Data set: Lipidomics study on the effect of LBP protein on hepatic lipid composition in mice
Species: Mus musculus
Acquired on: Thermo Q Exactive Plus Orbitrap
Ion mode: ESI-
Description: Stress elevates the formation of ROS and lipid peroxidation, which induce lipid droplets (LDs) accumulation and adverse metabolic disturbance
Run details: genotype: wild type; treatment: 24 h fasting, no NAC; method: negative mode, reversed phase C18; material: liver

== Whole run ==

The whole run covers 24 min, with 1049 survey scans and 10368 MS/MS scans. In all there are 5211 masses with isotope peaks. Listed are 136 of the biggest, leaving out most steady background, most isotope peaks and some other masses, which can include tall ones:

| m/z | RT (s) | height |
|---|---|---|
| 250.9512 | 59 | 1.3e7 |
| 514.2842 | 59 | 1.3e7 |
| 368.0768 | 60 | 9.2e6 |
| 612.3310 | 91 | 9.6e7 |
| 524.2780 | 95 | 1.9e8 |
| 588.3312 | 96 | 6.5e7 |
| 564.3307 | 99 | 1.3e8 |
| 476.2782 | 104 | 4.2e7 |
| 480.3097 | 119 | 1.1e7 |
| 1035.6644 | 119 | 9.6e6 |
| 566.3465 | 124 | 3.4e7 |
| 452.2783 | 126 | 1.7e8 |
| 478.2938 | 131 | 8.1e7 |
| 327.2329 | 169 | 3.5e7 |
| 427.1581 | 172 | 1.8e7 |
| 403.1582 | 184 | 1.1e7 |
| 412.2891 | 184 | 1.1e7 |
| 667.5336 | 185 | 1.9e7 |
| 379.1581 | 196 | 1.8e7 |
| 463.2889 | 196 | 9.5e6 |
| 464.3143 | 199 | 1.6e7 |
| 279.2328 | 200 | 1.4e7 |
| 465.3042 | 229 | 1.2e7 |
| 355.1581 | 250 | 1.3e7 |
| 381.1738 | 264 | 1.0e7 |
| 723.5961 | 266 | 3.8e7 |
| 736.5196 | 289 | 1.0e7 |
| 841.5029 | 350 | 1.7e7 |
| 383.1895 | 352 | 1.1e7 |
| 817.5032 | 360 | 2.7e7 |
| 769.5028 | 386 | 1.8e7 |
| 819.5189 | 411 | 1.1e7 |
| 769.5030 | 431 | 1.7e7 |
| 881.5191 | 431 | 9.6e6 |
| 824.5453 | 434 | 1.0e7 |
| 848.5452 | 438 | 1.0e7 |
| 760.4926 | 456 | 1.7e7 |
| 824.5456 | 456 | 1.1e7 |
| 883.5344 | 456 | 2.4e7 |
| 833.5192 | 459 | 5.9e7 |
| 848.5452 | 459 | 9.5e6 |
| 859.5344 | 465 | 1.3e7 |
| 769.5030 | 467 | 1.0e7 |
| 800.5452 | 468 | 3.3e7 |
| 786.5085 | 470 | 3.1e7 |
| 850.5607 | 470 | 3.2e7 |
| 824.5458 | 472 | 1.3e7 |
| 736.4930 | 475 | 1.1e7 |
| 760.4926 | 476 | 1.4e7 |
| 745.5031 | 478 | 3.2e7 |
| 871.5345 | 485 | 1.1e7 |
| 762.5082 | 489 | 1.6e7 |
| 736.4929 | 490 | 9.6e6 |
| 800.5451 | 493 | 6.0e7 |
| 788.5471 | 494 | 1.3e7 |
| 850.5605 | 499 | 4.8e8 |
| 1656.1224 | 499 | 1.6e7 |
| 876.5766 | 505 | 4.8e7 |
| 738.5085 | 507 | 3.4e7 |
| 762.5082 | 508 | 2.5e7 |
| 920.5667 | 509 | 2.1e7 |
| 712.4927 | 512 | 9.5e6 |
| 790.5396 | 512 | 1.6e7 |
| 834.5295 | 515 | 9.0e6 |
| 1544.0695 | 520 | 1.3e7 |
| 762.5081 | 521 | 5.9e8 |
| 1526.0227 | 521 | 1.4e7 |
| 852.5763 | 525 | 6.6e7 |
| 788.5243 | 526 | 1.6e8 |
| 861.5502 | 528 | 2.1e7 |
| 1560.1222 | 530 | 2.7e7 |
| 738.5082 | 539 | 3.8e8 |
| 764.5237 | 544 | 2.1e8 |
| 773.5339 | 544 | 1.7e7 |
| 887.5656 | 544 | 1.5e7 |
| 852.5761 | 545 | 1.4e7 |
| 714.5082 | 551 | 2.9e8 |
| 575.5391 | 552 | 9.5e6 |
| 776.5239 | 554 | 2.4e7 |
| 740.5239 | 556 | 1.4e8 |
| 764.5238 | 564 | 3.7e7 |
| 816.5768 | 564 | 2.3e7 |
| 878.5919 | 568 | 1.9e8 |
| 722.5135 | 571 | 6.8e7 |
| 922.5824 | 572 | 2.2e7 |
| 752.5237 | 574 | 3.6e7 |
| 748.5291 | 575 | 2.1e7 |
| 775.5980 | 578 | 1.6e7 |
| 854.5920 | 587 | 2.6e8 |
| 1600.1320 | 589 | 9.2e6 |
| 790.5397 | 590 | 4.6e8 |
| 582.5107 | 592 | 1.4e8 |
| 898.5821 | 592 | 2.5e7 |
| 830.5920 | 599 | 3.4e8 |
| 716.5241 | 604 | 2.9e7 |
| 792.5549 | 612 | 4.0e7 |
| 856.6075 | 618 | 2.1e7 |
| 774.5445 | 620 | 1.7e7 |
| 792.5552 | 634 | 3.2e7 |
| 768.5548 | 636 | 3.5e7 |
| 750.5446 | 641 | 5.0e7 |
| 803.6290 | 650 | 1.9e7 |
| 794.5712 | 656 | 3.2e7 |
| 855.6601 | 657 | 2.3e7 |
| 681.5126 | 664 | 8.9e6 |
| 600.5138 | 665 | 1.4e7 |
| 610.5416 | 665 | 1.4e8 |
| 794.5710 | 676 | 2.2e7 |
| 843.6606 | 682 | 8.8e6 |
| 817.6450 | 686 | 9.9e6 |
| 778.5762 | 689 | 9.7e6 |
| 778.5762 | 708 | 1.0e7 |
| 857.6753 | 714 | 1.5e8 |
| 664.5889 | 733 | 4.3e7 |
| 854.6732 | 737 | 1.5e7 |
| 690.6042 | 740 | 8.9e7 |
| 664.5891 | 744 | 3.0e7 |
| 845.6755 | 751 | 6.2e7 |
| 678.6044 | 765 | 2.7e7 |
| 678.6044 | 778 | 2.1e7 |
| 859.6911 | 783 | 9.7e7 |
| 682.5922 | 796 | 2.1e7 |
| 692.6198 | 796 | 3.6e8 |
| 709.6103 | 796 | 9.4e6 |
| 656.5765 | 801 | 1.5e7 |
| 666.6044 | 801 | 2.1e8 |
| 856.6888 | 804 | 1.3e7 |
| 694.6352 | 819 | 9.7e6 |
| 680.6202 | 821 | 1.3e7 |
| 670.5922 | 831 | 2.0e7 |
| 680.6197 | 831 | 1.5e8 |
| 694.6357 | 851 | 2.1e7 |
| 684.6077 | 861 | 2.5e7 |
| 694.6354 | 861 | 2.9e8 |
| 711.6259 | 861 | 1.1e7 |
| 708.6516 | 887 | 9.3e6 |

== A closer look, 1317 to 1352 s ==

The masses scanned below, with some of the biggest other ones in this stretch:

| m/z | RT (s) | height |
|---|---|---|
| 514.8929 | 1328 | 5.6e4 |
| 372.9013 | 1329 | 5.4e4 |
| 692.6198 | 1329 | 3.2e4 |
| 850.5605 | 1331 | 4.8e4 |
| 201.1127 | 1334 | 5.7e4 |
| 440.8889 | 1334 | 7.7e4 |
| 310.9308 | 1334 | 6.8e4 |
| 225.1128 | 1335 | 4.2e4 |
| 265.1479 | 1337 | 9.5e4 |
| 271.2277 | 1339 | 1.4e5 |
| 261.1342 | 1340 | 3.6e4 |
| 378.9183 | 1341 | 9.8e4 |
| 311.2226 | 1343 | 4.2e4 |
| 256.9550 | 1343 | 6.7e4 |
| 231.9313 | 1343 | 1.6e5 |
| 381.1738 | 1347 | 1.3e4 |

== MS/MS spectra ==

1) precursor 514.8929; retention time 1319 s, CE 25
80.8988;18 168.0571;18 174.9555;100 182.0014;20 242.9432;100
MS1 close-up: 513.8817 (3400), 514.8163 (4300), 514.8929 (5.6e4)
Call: Reads as inorganic or metal-containing ion. A better scan would help confirm this.

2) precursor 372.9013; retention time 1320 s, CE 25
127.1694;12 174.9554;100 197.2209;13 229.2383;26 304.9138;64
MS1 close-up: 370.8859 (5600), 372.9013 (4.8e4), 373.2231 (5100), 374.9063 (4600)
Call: Reads as inorganic or metal-containing ion. A better scan would help confirm this.

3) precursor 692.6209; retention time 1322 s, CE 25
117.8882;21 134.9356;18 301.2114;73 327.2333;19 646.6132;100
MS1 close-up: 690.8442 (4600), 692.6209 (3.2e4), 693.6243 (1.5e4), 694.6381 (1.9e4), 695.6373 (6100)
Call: Composition C43H82NO5-; not identified further. Likely class: Sphingolipids.
Peaks:
646.6132 C42H80NO3- loss of CH2O2
327.2333 C22H31O2-

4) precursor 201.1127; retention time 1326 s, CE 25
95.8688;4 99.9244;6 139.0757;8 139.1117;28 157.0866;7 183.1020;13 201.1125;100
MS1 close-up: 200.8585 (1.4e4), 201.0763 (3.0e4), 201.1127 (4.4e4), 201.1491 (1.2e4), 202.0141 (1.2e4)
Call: Composition C10H17O4-; not identified further. Likely class: Fatty Acyls.
Peaks:
201.1125 precursor
183.1020 C10H15O3- loss of H2O
157.0866 C8H13O3- loss of C2H4O
139.1117 C9H15O- loss of CH2O3
139.0757 C8H11O2- loss of C2H6O2

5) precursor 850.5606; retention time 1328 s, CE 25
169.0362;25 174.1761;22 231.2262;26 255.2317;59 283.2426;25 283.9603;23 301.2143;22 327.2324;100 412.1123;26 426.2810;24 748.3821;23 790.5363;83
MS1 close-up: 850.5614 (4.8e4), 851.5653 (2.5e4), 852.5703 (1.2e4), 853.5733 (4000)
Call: The fragments point to phosphatidylcholine: PC 16:0_22:6, C46H80NO8P, [M+HCOO]-.
Peaks:
790.5363 C45H77NO8P- loss of C2H4O2
426.2810 C30H36NO-
327.2324 C22H31O2-
283.2426 C21H31-
255.2317 C16H31O2-

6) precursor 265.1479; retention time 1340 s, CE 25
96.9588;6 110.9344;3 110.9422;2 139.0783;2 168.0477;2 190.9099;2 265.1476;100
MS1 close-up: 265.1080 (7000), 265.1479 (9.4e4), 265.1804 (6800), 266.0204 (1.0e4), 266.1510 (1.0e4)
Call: Best ion formula, uncertain: C12H25O4S-.

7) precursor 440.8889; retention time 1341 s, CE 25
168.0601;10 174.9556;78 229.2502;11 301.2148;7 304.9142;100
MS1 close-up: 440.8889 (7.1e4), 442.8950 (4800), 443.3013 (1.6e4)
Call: Reads as inorganic or metal-containing ion. A better scan would help confirm this.

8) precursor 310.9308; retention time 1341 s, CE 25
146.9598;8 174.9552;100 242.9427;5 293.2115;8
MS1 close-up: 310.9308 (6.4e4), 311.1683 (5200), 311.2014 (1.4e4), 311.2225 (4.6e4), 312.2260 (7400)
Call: Reads as inorganic or metal-containing ion. The spectrum may be mixed.

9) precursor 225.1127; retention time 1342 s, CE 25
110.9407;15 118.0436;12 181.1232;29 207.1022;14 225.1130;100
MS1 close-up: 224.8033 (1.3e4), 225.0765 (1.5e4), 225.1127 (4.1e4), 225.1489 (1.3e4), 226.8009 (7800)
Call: C12H17O4-; most likely C12H18O4 as [M-H]-. No structure assigned. A better scan would help confirm this. The spectrum may be mixed.
Peaks:
225.1130 precursor
207.1022 C12H15O3- loss of H2O
181.1232 C11H17O2- loss of CO2

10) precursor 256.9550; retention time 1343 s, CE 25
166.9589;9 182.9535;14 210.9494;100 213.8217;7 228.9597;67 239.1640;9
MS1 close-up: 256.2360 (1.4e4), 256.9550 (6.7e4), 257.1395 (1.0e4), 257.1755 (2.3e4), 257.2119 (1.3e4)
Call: Reads as inorganic or metal-containing ion.

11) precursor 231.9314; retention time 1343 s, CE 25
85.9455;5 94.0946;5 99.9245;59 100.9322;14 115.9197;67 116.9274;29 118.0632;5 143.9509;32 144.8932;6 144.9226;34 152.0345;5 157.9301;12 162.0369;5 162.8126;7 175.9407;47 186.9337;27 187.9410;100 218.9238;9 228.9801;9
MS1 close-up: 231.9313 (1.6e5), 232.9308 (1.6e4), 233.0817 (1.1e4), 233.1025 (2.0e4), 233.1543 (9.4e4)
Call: Reads as inorganic or metal-containing ion.

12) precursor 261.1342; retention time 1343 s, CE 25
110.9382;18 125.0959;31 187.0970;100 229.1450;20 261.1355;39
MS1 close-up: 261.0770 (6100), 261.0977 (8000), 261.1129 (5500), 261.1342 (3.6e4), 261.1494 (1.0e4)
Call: Best ion formula, uncertain: C12H21O6-. Likely class: Hydroxy acids and derivatives.
Peaks:
261.1355 precursor
187.0970 C9H15O4- loss of C3H6O2

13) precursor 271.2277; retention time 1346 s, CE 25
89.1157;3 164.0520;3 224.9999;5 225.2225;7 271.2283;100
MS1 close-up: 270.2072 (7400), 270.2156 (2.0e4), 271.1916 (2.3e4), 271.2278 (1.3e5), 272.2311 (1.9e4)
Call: Composition C16H31O3-; not identified further.

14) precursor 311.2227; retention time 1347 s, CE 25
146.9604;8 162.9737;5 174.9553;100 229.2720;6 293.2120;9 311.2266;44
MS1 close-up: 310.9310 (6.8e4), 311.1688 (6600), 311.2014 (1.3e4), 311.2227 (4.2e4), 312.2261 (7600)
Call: Best ion formula, uncertain: C18H31O4-. Some main peaks are unassigned, so the spectrum may be mixed. The spectrum may be mixed.

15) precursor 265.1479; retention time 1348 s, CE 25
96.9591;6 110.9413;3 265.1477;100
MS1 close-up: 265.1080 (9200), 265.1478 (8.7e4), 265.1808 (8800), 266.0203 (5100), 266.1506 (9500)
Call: Best ion formula, uncertain: C12H25O4S-. Likely class: Organic sulfuric acids and derivatives. A better scan would help confirm this.
Possible structures for C12H26O4S [M-H]- (probability):
0.28 Dodecyl sulfate, CCCCCCCCCCCCOS(=O)(=O)O
0.03 dodecan-5-yl hydrogen sulfate, CCCCCCCC(CCCC)OS(=O)(=O)O
0.69 none of these
Peaks:
265.1477 precursor
96.9591 HO4S-

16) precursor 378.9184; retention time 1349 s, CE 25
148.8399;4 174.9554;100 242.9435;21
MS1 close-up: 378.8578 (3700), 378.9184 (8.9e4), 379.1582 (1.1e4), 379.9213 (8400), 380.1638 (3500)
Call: Reads as inorganic or metal-containing ion. A better scan would help confirm this.

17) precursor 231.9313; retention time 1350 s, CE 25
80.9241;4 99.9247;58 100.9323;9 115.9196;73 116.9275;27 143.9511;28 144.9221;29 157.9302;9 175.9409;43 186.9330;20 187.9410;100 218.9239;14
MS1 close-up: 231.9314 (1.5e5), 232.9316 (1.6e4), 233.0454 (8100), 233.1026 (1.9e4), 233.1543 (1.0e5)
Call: Reads as inorganic or metal-containing ion.

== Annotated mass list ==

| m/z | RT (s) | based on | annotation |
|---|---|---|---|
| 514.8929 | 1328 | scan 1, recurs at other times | probably an inorganic or metal-containing ion (perhaps background, or a peak's tail) |
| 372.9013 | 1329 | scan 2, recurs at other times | probably an inorganic or metal-containing ion (perhaps background, or a peak's tail) |
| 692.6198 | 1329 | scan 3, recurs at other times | C43H82NO5- (perhaps background, or a peak's tail) |
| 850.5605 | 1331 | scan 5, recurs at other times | PC 16:0_22:6, C46H80NO8P [M+HCOO]- (perhaps background, or a peak's tail) |
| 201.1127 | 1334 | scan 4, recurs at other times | C10H17O4- (perhaps background, or a peak's tail) |
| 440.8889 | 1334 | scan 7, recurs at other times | probably an inorganic or metal-containing ion (perhaps background, or a peak's tail) |
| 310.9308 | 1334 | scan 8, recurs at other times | probably an inorganic or metal-containing ion (perhaps background, or a peak's tail) |
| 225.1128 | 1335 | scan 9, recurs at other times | probably C12H18O4 [M-H]- (the spectrum may be mixed) (perhaps background, or a peak's tail) |
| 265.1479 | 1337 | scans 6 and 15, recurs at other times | tentatively C12H25O4S- (perhaps background, or a peak's tail) |
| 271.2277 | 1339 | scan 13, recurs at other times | probably C16H31O3- (perhaps background, or a peak's tail) |
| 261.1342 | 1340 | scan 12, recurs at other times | tentatively C12H21O6- (perhaps background, or a peak's tail) |
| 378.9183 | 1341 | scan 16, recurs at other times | probably an inorganic or metal-containing ion (perhaps background, or a peak's tail) |
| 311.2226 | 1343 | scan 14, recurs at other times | tentatively C18H31O4- (the spectrum may be mixed) (perhaps background, or a peak's tail) |
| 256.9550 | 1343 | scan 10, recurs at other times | probably an inorganic or metal-containing ion (perhaps background, or a peak's tail) |
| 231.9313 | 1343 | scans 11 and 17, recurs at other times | probably an inorganic or metal-containing ion (perhaps background, or a peak's tail) |
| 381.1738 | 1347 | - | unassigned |